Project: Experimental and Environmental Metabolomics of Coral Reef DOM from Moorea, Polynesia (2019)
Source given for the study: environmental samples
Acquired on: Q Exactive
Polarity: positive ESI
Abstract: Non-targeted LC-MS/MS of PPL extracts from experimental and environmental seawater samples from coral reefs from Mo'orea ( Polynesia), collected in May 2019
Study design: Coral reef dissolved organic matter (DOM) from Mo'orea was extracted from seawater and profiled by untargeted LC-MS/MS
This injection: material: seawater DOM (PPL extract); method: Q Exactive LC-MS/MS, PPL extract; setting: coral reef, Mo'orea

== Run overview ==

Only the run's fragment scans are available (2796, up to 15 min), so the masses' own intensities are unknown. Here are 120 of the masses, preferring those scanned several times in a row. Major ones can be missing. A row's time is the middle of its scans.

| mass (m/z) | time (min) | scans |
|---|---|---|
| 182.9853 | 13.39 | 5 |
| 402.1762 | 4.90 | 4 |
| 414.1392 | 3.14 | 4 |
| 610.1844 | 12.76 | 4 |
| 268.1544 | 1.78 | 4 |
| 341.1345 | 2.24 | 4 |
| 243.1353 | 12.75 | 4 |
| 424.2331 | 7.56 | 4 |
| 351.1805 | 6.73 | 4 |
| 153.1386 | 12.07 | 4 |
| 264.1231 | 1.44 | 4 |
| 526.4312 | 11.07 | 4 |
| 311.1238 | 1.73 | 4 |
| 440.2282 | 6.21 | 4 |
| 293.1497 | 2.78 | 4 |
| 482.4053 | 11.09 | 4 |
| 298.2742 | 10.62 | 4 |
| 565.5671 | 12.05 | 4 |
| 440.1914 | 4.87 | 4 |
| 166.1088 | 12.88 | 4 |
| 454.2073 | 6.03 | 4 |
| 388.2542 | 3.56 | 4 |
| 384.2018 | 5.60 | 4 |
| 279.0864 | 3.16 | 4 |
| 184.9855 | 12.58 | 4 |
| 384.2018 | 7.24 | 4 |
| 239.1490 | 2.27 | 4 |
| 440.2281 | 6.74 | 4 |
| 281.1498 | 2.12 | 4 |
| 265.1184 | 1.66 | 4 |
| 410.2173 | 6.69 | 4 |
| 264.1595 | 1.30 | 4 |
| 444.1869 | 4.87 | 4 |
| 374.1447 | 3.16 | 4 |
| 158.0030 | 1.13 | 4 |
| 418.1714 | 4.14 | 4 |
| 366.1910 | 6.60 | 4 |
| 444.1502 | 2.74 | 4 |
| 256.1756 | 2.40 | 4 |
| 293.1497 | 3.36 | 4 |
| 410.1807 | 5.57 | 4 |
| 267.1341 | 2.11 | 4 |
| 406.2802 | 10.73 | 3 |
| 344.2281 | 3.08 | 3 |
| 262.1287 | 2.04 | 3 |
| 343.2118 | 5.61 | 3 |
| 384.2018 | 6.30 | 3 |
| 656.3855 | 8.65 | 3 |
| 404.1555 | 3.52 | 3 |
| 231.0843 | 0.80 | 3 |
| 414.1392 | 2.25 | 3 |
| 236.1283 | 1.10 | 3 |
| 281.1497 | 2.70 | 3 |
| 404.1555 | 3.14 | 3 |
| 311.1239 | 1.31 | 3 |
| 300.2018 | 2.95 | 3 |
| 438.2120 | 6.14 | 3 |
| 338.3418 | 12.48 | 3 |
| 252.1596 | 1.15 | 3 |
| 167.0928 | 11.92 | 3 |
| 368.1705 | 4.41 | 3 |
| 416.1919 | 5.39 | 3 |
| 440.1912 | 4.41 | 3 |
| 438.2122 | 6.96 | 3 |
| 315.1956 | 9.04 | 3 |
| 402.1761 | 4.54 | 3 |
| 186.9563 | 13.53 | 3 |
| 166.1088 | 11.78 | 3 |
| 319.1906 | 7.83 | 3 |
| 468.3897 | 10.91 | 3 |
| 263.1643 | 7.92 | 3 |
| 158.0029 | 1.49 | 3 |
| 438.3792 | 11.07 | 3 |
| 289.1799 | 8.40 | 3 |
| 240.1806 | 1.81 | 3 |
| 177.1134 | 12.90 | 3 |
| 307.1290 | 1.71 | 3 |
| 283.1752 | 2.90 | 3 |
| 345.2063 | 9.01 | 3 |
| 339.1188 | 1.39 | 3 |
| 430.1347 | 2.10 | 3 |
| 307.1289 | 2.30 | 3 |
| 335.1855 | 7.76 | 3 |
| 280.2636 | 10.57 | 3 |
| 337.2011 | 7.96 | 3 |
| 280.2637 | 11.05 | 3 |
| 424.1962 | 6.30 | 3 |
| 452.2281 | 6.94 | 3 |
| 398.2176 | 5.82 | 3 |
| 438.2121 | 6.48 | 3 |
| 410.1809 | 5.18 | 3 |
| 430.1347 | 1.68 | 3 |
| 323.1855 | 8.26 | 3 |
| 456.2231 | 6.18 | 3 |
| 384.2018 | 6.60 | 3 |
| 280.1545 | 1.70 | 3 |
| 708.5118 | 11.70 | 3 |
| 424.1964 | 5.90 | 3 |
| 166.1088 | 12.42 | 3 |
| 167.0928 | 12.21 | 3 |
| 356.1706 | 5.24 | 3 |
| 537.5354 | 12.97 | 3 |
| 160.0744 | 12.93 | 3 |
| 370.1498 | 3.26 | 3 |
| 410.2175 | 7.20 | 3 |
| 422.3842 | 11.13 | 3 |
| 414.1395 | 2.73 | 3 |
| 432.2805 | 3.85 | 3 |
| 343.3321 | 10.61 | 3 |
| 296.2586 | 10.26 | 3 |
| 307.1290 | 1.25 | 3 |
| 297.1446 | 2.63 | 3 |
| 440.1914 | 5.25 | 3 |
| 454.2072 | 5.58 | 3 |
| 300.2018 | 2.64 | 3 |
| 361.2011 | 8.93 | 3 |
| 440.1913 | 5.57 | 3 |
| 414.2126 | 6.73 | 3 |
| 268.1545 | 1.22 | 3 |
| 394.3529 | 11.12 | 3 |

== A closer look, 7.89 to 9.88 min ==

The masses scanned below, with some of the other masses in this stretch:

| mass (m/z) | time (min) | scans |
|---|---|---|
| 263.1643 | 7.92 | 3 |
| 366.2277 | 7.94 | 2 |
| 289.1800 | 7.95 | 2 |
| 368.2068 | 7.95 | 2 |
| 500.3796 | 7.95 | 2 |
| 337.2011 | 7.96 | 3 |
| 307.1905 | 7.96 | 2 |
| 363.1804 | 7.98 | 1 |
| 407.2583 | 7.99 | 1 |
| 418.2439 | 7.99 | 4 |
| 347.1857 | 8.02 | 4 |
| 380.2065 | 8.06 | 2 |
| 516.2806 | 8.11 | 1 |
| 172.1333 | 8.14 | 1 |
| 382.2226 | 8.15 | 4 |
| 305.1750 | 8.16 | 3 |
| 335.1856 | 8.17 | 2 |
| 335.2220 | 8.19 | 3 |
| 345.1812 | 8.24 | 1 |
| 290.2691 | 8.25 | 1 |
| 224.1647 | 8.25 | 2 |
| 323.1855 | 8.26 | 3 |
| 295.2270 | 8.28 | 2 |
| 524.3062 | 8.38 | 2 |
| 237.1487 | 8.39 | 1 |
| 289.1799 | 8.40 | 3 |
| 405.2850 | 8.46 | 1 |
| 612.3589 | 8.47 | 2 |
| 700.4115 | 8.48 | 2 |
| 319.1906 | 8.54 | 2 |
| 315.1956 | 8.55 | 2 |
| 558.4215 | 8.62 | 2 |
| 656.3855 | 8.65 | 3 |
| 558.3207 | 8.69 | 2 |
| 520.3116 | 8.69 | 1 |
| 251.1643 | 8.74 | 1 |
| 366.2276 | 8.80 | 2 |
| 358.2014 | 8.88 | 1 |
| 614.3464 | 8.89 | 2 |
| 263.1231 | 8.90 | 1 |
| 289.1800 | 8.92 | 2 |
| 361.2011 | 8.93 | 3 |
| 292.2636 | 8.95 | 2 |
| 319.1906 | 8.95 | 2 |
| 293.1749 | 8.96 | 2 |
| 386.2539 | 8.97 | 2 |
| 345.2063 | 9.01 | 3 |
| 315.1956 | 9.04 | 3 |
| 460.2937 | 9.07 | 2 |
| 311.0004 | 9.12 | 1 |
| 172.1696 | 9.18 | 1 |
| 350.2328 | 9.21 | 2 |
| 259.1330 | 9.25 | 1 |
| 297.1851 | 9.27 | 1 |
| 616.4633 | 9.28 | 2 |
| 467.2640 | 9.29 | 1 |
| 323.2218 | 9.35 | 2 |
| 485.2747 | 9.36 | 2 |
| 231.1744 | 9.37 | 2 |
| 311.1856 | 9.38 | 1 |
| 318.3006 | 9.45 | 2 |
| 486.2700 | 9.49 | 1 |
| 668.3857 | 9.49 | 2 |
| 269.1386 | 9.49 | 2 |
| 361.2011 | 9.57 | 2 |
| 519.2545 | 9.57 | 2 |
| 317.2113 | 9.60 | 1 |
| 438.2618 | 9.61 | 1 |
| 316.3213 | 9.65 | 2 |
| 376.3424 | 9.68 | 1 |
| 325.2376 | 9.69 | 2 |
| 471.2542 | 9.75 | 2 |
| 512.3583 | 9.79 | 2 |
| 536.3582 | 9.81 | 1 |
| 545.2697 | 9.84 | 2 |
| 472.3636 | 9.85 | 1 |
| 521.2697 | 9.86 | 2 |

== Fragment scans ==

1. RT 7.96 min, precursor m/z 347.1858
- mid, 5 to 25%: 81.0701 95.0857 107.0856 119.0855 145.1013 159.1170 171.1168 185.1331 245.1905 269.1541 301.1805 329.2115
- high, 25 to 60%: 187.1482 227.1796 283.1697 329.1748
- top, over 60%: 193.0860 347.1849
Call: Composition C20H27O5+; not identified further.
Peak assignments:
347.1849 C20H27O5+ precursor
329.1748 C20H25O4+ loss of H2O
301.1805 C19H25O3+ loss of CH2O2
283.1697 C19H23O2+ loss of CH2O2 + H2O
269.1541 C18H21O2+ loss of C2H6O3
245.1905 C17H25O+
227.1796 C17H23+
193.0860 C11H13O3+
187.1482 C14H19+
185.1331 C14H17+
171.1168 C13H15+
159.1170 C12H15+
145.1013 C11H13+
119.0855 C9H11+
107.0856 C8H11+
95.0857 C7H11+
81.0701 C6H9+

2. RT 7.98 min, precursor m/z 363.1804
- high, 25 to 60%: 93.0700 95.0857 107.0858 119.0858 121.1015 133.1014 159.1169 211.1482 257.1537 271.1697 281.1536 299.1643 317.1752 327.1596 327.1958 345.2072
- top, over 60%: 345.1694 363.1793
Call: Composition C20H27O6+; not identified further.
Peak assignments:
363.1793 C20H27O6+ precursor
345.1694 C20H25O5+ loss of H2O
327.1596 C20H23O4+ loss of 2 H2O
317.1752 C19H25O4+ loss of CH2O2
299.1643 C19H23O3+ loss of CH2O2 + H2O
281.1536 C19H21O2+
271.1697 C18H23O2+ loss of C2H4O4
257.1537 C17H21O2+
211.1482 C16H19+
159.1169 C12H15+
133.1014 C10H13+
121.1015 C9H13+
119.0858 C9H11+
107.0858 C8H11+
95.0857 C7H11+
93.0700 C7H9+

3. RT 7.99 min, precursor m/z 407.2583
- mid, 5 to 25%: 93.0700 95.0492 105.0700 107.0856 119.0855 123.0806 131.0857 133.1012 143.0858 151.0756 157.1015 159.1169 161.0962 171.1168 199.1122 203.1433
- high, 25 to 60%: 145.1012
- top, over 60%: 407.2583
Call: Best ion formula, uncertain: C27H35O3+.
Peak assignments:
407.2583 C27H35O3+ precursor
203.1433 C14H19O+
199.1122 C14H15O+
171.1168 C13H15+
161.0962 C11H13O+
159.1169 C12H15+
157.1015 C12H13+
151.0756 C9H11O2+
145.1012 C11H13+
143.0858 C11H11+
133.1012 C10H13+
131.0857 C10H11+
123.0806 C8H11O+
119.0855 C9H11+
107.0856 C8H11+
105.0700 C8H9+
95.0492 C6H7O+
93.0700 C7H9+

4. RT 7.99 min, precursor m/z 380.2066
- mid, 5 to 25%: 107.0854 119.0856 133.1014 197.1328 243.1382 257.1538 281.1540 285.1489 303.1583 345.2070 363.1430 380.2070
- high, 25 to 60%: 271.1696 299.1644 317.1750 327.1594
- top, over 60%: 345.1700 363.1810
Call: C20H30NO6+; most likely C20H26O6 as [M+NH4]+. No structure assigned.
Peak assignments:
380.2070 C20H30NO6+ precursor
363.1810 C20H27O6+ loss of NH3
345.1700 C20H25O5+ loss of H2O + NH3
327.1594 C20H23O4+ loss of 2 H2O + NH3
317.1750 C19H25O4+ loss of CH5NO2
299.1644 C19H23O3+
285.1489 C18H21O3+
281.1540 C19H21O2+
271.1696 C18H23O2+
257.1538 C17H21O2+
243.1382 C16H19O2+
197.1328 C15H17+
133.1014 C10H13+
119.0856 C9H11+
107.0854 C8H11+

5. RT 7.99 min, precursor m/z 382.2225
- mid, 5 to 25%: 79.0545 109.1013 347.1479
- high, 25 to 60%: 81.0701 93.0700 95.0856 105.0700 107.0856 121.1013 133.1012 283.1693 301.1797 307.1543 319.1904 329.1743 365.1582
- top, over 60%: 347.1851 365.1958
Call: C20H32NO6+; most likely C20H28O6 as [M+NH4]+. No structure assigned.
Peak assignments:
365.1958 C20H29O6+ loss of NH3
347.1851 C20H27O5+ loss of H2O + NH3
329.1743 C20H25O4+ loss of 2 H2O + NH3
319.1904 C19H27O4+ loss of CH5NO2
307.1543 C17H23O5+ loss of C3H9NO
301.1797 C19H25O3+
283.1693 C19H23O2+
133.1012 C10H13+
121.1013 C9H13+
109.1013 C8H13+
107.0856 C8H11+
105.0700 C8H9+
95.0856 C7H11+
93.0700 C7H9+
81.0701 C6H9+
79.0545 C6H7+

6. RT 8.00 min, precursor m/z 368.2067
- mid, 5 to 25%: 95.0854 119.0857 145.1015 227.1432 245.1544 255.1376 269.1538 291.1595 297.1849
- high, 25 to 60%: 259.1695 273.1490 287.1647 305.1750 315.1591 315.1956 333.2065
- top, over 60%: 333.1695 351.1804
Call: C19H30NO6+; most likely C19H26O6 as [M+NH4]+. No structure assigned.
Peak assignments:
351.1804 C19H27O6+ loss of NH3
333.1695 C19H25O5+ loss of H2O + NH3
315.1591 C19H23O4+ loss of 2 H2O + NH3
305.1750 C18H25O4+ loss of CH5NO2
291.1595 C17H23O4+ loss of C2H7NO2
287.1647 C18H23O3+
273.1490 C17H21O3+
269.1538 C18H21O2+
259.1695 C17H23O2+
255.1376 C17H19O2+
245.1544 C16H21O2+
227.1432 C16H19O+
145.1015 C11H13+
119.0857 C9H11+
95.0854 C7H11+

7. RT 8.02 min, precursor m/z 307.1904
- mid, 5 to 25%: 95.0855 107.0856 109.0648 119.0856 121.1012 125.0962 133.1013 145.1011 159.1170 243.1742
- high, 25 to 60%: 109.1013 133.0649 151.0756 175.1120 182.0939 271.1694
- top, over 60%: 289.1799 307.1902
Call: Composition C18H27O4+; not identified further.
Peak assignments:
307.1902 C18H27O4+ precursor
289.1799 C18H25O3+ loss of H2O
271.1694 C18H23O2+ loss of 2 H2O
243.1742 C17H23O+ loss of CH2O2 + H2O
182.0939 C10H14O3+•
175.1120 C12H15O+
159.1170 C12H15+
151.0756 C9H11O2+
145.1011 C11H13+
133.1013 C10H13+
133.0649 C9H9O+
125.0962 C8H13O+
121.1012 C9H13+
119.0856 C9H11+
109.1013 C8H13+
109.0648 C7H9O+
107.0856 C8H11+
95.0855 C7H11+

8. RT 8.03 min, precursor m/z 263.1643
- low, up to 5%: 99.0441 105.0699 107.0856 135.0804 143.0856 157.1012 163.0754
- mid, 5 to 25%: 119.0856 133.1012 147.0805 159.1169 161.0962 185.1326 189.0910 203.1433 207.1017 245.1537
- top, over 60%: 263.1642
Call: Composition C16H23O3+; not identified further.
Peak assignments:
263.1642 C16H23O3+ precursor
245.1537 C16H21O2+ loss of H2O
207.1017 C12H15O3+ loss of C4H8
203.1433 C14H19O+ loss of C2H4O2
189.0910 C12H13O2+ loss of C4H10O
185.1326 C14H17+ loss of C2H6O3
163.0754 C10H11O2+
161.0962 C11H13O+
159.1169 C12H15+
157.1012 C12H13+
147.0805 C10H11O+
143.0856 C11H11+
135.0804 C9H11O+
133.1012 C10H13+
119.0856 C9H11+
107.0856 C8H11+
105.0699 C8H9+
99.0441 C5H7O2+

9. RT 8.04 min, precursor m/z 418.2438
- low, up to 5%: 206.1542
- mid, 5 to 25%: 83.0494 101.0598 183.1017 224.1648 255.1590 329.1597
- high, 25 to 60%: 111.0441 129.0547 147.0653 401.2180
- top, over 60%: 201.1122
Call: Formula C20H32O8, ion [M+NH4]+. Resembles (AA-BD)2 cylic (O=C1CCCCC(=O)OCCCCOC(=O)CCCCC(=O)OCCCCO1) but not peak for peak; possibly an isomer.
Peak assignments:
401.2180 C20H33O8+ loss of NH3
255.1590 C14H23O4+
201.1122 C10H17O4+
183.1017 C10H15O3+
147.0653 C6H11O4+
129.0547 C6H9O3+
111.0441 C6H7O2+
101.0598 C5H9O2+
83.0494 C5H7O+

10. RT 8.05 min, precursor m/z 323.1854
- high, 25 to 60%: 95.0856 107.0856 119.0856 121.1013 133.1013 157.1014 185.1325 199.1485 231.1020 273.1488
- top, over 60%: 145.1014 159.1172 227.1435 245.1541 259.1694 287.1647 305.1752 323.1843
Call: Composition C18H27O5+; not identified further.
Peak assignments:
323.1843 C18H27O5+ precursor
305.1752 C18H25O4+ loss of H2O
287.1647 C18H23O3+ loss of 2 H2O
273.1488 C17H21O3+
259.1694 C17H23O2+ loss of CH2O2 + H2O
245.1541 C16H21O2+ loss of C2H6O3
227.1435 C16H19O+
199.1485 C15H19+
185.1325 C14H17+
159.1172 C12H15+
157.1014 C12H13+
145.1014 C11H13+
133.1013 C10H13+
121.1013 C9H13+
119.0856 C9H11+
107.0856 C8H11+
95.0856 C7H11+

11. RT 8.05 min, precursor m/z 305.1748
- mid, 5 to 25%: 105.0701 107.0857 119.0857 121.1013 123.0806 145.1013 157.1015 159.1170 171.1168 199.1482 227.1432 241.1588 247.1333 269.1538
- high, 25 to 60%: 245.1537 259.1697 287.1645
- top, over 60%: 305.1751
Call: Composition C18H25O4+; not identified further.
Peak assignments:
305.1751 C18H25O4+ precursor
287.1645 C18H23O3+ loss of H2O
269.1538 C18H21O2+ loss of 2 H2O
259.1697 C17H23O2+ loss of CH2O2
247.1333 C15H19O3+ loss of C3H6O
245.1537 C16H21O2+ loss of C2H4O2
241.1588 C17H21O+ loss of CH2O2 + H2O
227.1432 C16H19O+ loss of C2H6O3
199.1482 C15H19+
171.1168 C13H15+
159.1170 C12H15+
157.1015 C12H13+
145.1013 C11H13+
123.0806 C8H11O+
121.1013 C9H13+
119.0857 C9H11+
107.0857 C8H11+
105.0701 C8H9+

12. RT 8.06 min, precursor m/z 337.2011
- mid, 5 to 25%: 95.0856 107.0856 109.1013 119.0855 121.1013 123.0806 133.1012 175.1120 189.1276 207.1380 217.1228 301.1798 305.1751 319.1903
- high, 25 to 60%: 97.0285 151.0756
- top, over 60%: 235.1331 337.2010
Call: Composition C19H29O5+; not identified further.
Peak assignments:
337.2010 C19H29O5+ precursor
319.1903 C19H27O4+ loss of H2O
305.1751 C18H25O4+ loss of CH4O
301.1798 C19H25O3+ loss of 2 H2O
235.1331 C14H19O3+
217.1228 C14H17O2+
207.1380 C13H19O2+
189.1276 C13H17O+
175.1120 C12H15O+
151.0756 C9H11O2+
133.1012 C10H13+
123.0806 C8H11O+
121.1013 C9H13+
119.0855 C9H11+
109.1013 C8H13+
107.0856 C8H11+
97.0285 C5H5O2+
95.0856 C7H11+

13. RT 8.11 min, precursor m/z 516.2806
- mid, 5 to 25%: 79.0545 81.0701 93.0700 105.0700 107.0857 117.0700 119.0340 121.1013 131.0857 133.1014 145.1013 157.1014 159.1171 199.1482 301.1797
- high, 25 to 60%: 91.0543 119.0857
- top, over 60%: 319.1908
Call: C25H42NO10+; most likely C25H38O10 as [M+NH4]+. No structure assigned.
Peak assignments:
319.1908 C19H27O4+
199.1482 C15H19+
159.1171 C12H15+
157.1014 C12H13+
145.1013 C11H13+
133.1014 C10H13+
131.0857 C10H11+
121.1013 C9H13+
119.0857 C9H11+
119.0340 C4H7O4+
117.0700 C9H9+
107.0857 C8H11+
105.0700 C8H9+
93.0700 C7H9+
91.0543 C7H7+
81.0701 C6H9+
79.0545 C6H7+

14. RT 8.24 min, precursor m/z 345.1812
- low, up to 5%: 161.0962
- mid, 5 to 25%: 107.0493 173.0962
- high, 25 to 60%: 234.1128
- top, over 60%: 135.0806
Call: Composition C19H25N2O4+; not identified further.
Peak assignments:
234.1128 C13H16NO3+
173.0962 C12H13O+
161.0962 C11H13O+
135.0806 C9H11O+
107.0493 C7H7O+

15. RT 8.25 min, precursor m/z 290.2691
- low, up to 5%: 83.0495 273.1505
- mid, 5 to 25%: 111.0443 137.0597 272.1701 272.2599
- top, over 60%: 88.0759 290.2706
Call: C16H36NO3+; most likely C16H35NO3 as [M+H]+. No structure assigned.
Peak assignments:
290.2706 C16H36NO3+ precursor
88.0759 C4H10NO+
83.0495 C5H7O+
Possible structures (probability):
16-hydroxypalmitic acid, O=C(O)CCCCCCCCCCCCCCCO as [M+NH4]+ (0.19)
1-[2-(2-hydroxyethylamino)ethoxy]-6-propylnonan-2-ol, CCCC(CCC)CCCC(O)COCCNCCO as [M+H]+ (0.05)
none of these (0.76)

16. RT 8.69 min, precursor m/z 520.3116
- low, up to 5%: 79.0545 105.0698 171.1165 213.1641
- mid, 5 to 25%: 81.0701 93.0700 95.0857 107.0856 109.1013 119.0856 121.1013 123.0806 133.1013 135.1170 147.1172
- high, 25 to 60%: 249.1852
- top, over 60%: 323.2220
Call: C25H46NO10+; most likely C25H42O10 as [M+NH4]+. No structure assigned.
Peak assignments:
323.2220 C19H31O4+
249.1852 C16H25O2+
213.1641 C16H21+
171.1165 C13H15+
147.1172 C11H15+
135.1170 C10H15+
133.1013 C10H13+
123.0806 C8H11O+
121.1013 C9H13+
119.0856 C9H11+
109.1013 C8H13+
107.0856 C8H11+
105.0698 C8H9+
95.0857 C7H11+
93.0700 C7H9+
81.0701 C6H9+
79.0545 C6H7+

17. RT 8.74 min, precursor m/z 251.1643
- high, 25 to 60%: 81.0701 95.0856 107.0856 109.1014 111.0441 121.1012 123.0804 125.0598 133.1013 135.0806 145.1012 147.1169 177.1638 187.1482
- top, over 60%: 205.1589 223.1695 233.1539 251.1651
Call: C15H23O3+; most likely C15H22O3 as [M+H]+. No structure assigned.
Peak assignments:
251.1651 C15H23O3+ precursor
233.1539 C15H21O2+ loss of H2O
223.1695 C14H23O2+ loss of CO
205.1589 C14H21O+ loss of CH2O2
187.1482 C14H19+ loss of CH2O2 + H2O
177.1638 C13H21+ loss of C2H2O3
147.1169 C11H15+
145.1012 C11H13+
135.0806 C9H11O+
133.1013 C10H13+
125.0598 C7H9O2+
123.0804 C8H11O+
121.1012 C9H13+
111.0441 C6H7O2+
109.1014 C8H13+
107.0856 C8H11+
95.0856 C7H11+
81.0701 C6H9+

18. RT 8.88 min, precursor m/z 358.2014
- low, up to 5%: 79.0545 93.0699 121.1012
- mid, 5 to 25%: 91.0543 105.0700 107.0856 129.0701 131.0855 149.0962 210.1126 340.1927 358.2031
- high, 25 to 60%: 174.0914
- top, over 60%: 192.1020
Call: Composition C21H28NO4+; not identified further.
Peak assignments:
358.2031 C21H28NO4+ precursor
210.1126 C11H16NO3+
192.1020 C11H14NO2+
174.0914 C11H12NO+
149.0962 C10H13O+
131.0855 C10H11+
129.0701 C10H9+
121.1012 C9H13+
107.0856 C8H11+
105.0700 C8H9+
93.0699 C7H9+
91.0543 C7H7+
79.0545 C6H7+

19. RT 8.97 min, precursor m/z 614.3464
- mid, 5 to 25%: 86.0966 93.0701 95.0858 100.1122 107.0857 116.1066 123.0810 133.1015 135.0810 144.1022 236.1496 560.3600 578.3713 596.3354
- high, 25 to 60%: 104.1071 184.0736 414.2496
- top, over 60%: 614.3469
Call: Neutral losses: H2O to 596.3354. Small ions: 144.1022 C7H14NO2+, 135.0810 C9H11O+, 133.1015 C10H13+, 123.0810 C8H11O+, 116.1066 C6H14NO+, 107.0857 C8H11+, 104.1071 C5H14NO+, 100.1122 C6H14N+, 95.0858 C7H11+, 93.0701 C7H9+, 86.0966 C5H12N+. Commonly read as 104.1071 (choline), though other structures fit.

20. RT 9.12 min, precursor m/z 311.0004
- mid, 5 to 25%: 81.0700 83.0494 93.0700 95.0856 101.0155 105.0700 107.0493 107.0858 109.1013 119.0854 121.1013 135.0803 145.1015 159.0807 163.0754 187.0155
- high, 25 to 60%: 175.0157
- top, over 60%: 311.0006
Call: Candidate ion formulas, none certain: C11H14Cl2O4P+, score 0.09. Small ions: 109.1013 C8H13+, 107.0858 C8H11+, 107.0493 C7H7O+, 105.0700 C8H9+, 95.0856 C7H11+, 93.0700 C7H9+, 83.0494 C5H7O+, 81.0700 C6H9+.

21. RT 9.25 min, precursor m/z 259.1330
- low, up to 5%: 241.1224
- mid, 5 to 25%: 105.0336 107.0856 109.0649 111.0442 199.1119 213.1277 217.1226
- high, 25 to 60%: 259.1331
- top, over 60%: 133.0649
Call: Composition C16H19O3+; not identified further.
Peak assignments:
259.1331 C16H19O3+ precursor
241.1224 C16H17O2+ loss of H2O
217.1226 C14H17O2+ loss of C2H2O
213.1277 C15H17O+ loss of CH2O2
199.1119 C14H15O+ loss of C2H4O2
133.0649 C9H9O+
111.0442 C6H7O2+
109.0649 C7H9O+
107.0856 C8H11+
105.0336 C7H5O+

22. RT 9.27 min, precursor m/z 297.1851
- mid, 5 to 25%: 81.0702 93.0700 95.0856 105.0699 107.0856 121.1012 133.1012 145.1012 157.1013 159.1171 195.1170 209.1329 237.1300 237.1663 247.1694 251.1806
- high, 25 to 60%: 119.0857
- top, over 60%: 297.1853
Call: Composition C20H25O2+; not identified further.
Peak assignments:
297.1853 C20H25O2+ precursor
251.1806 C19H23+ loss of CH2O2
247.1694 C16H23O2+ loss of C4H2
209.1329 C16H17+ loss of C4H8O2
195.1170 C15H15+
159.1171 C12H15+
157.1013 C12H13+
145.1012 C11H13+
133.1012 C10H13+
121.1012 C9H13+
119.0857 C9H11+
107.0856 C8H11+
105.0699 C8H9+
95.0856 C7H11+
93.0700 C7H9+
81.0702 C6H9+

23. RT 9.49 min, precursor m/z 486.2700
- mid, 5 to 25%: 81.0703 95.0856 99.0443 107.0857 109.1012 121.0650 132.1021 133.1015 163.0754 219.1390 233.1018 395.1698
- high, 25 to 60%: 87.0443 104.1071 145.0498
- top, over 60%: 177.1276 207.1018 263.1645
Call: Composition C24H40NO9+; not identified further. Class: Benzene and substituted derivatives.
Peak assignments:
263.1645 C16H23O3+
233.1018 C10H17O6+
219.1390 C14H19O2+
207.1018 C12H15O3+
177.1276 C12H17O+
163.0754 C10H11O2+
145.0498 C6H9O4+
133.1015 C10H13+
121.0650 C8H9O+
109.1012 C8H13+
107.0857 C8H11+
99.0443 C5H7O2+
95.0856 C7H11+
87.0443 C4H7O2+
81.0703 C6H9+

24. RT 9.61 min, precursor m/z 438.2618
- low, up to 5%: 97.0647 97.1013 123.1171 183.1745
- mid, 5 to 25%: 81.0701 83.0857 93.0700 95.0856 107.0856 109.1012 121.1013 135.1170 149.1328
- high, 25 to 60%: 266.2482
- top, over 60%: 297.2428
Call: Fragments are those of a lysophosphatidylethanolamine. Mass fits LPE 15:1, C20H40NO7P, as [M+H]+.
Peak assignments:
297.2428 C18H33O3+
266.2482 C17H32NO+
183.1745 C12H23O+
149.1328 C11H17+
135.1170 C10H15+
123.1171 C9H15+
121.1013 C9H13+
109.1012 C8H13+
107.0856 C8H11+
97.1013 C7H13+
97.0647 C6H9O+
95.0856 C7H11+
93.0700 C7H9+
83.0857 C6H11+
81.0701 C6H9+

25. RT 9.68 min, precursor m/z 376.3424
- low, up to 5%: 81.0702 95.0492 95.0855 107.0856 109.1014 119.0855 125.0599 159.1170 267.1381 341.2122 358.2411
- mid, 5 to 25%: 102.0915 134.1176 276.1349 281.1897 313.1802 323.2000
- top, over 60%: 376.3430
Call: C21H46NO4+; most likely C21H46NO4 as [M]+. No structure assigned. A better scan would help confirm this.
Peak assignments:
376.3430 C21H46NO4+ precursor
159.1170 C12H15+
134.1176 C6H16NO2+
125.0599 C7H9O2+
119.0855 C9H11+
109.1014 C8H13+
107.0856 C8H11+
102.0915 C5H12NO+
95.0855 C7H11+
95.0492 C6H7O+
81.0702 C6H9+
Possible structures for C21H46NO4 [M]+ (probability):
CCCCCCCCCCCCOCC(O)C[N+](C)(CCO)CCCO (in silico) (0.06)
CCCCCCCCCCCCOCC(O)C[N+](CC)(CCO)CCO (0.04)
none of these (0.90)

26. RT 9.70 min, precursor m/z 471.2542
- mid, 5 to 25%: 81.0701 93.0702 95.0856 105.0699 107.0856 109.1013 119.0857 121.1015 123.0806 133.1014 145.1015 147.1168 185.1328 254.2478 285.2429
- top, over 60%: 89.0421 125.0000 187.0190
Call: Candidate ion formulas, none certain: C21H44O7PS+, score 0.08. Small ions: 147.1168 C11H15+, 145.1015 C11H13+, 133.1014 C10H13+, 123.0806 C8H11O+, 121.1015 C9H13+, 119.0857 C9H11+, 109.1013 C8H13+, 107.0856 C8H11+, 105.0699 C8H9+, 95.0856 C7H11+, 93.0702 C7H9+, 81.0701 C6H9+.

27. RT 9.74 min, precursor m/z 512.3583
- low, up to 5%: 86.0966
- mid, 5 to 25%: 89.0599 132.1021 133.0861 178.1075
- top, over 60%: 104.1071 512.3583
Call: [M+H]+ of C28H49NO7; probably LDGCC 18:3, CCC=CCC=CCC=CCCCCCCCC(=O)OCC(O)COC(OCC[N+](C)(C)C)C(=O)[O-] or a near isomer. Class: Fatty Acyls.
Peak assignments:
512.3583 C28H50NO7+ precursor
178.1075 C7H16NO4+
132.1021 C6H14NO2+
104.1071 C5H14NO+
86.0966 C5H12N+

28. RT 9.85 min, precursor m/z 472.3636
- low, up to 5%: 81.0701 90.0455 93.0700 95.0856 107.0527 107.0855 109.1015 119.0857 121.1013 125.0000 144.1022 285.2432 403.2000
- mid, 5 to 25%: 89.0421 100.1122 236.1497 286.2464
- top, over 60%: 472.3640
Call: Level 3: LDGTS 16:1 | C26H49NO6 | [M+H]+. The chain is known only by its carbons and double bonds.
Peak assignments:
472.3640 C26H50NO6+ precursor
285.2432 C17H33O3+
236.1497 C10H22NO5+
144.1022 C7H14NO2+
121.1013 C9H13+
119.0857 C9H11+
109.1015 C8H13+
107.0855 C8H11+
100.1122 C6H14N+
95.0856 C7H11+
93.0700 C7H9+
81.0701 C6H9+

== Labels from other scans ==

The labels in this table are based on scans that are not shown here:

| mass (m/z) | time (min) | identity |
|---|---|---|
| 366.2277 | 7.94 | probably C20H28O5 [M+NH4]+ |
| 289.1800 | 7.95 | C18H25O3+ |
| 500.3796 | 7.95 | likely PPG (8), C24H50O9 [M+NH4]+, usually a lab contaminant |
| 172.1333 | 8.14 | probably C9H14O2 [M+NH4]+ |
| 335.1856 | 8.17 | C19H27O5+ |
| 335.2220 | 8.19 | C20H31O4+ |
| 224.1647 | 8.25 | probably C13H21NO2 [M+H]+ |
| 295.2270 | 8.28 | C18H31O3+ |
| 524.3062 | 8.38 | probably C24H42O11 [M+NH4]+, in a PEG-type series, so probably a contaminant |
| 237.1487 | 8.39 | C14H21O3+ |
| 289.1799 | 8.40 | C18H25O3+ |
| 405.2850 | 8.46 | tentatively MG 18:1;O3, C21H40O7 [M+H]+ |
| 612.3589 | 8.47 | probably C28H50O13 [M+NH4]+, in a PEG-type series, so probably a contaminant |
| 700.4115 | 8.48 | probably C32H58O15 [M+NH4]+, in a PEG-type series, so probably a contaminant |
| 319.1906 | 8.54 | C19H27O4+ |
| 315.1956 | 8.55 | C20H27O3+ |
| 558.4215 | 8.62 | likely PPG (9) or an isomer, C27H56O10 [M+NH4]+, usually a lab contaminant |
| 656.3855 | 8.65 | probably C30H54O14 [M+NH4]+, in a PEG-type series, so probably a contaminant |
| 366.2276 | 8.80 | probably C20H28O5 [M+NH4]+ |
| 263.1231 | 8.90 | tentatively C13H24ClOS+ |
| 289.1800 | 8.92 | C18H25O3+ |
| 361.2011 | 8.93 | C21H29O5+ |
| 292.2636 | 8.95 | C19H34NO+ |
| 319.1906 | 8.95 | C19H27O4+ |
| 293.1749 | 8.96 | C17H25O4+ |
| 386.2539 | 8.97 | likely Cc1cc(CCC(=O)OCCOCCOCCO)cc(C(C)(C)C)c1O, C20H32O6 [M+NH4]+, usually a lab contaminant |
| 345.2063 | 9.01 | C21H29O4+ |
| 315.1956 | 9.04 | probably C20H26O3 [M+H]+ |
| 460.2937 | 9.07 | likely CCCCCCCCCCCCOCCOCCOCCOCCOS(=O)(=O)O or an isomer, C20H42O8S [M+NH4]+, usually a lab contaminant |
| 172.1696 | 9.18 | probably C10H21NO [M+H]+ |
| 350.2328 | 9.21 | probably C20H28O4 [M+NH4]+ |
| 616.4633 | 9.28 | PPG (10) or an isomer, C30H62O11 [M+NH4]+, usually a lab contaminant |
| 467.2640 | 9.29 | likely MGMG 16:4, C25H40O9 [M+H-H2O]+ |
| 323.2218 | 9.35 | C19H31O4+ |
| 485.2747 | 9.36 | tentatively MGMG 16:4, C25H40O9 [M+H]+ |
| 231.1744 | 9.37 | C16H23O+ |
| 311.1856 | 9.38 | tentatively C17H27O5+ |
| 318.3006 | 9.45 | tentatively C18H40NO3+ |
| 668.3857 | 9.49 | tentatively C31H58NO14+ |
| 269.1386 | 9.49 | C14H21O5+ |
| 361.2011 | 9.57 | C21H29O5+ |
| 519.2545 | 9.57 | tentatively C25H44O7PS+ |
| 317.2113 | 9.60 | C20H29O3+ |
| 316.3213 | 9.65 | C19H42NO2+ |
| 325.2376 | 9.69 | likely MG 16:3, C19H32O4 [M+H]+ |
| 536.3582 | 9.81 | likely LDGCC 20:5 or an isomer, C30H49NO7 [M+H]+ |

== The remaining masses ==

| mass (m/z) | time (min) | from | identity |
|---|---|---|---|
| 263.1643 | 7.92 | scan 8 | C16H23O3+ |
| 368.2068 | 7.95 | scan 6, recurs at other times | probably C19H26O6 [M+NH4]+ (perhaps background, or a peak's tail) |
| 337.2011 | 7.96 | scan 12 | C19H29O5+ |
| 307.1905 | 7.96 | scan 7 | C18H27O4+ |
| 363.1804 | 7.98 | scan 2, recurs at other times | C20H27O6+ (perhaps background, or a peak's tail) |
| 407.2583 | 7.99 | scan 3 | tentatively C27H35O3+ |
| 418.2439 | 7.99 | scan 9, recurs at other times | tentatively (AA-BD)2 cylic or an isomer, C20H32O8 [M+NH4]+, usually a lab contaminant (perhaps background, or a peak's tail) |
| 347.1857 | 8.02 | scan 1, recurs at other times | C20H27O5+ (perhaps background, or a peak's tail) |
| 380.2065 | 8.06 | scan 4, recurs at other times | probably C20H26O6 [M+NH4]+ (perhaps background, or a peak's tail) |
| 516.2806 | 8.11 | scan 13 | probably C25H38O10 [M+NH4]+ |
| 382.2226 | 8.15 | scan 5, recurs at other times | probably C20H28O6 [M+NH4]+ (perhaps background, or a peak's tail) |
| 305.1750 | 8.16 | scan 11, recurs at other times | C18H25O4+ (perhaps background, or a peak's tail) |
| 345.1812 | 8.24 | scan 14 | C19H25N2O4+ |
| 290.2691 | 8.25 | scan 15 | probably C16H35NO3 [M+H]+ |
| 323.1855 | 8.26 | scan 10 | C18H27O5+ |
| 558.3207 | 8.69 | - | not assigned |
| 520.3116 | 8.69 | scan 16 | probably C25H42O10 [M+NH4]+ |
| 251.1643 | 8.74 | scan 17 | probably C15H22O3 [M+H]+ |
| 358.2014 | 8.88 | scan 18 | C21H28NO4+ |
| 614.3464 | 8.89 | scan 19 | not assigned |
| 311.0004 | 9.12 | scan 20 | not assigned |
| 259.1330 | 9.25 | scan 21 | C16H19O3+ |
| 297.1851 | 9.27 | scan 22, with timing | probably [M+H-2H2O]+ of the molecule that gives 350.2328 (C20H28O4) |
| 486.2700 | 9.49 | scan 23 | C24H40NO9+ |
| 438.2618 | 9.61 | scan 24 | LPE 15:1, C20H40NO7P [M+H]+ |
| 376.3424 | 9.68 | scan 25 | probably C21H46NO4 [M]+ |
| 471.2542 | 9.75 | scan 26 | not assigned |
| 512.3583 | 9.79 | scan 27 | likely LDGCC 18:3 or an isomer, C28H49NO7 [M+H]+ |
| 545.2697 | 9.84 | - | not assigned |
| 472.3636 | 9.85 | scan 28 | LDGTS 16:1, C26H49NO6 [M+H]+ |
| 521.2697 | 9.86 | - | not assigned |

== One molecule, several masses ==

- At 9.21 min, 2 masses probably come from one molecule, C20H28O4: 350.2328 [M+NH4]+ and 297.1851 [M+H-2H2O]+.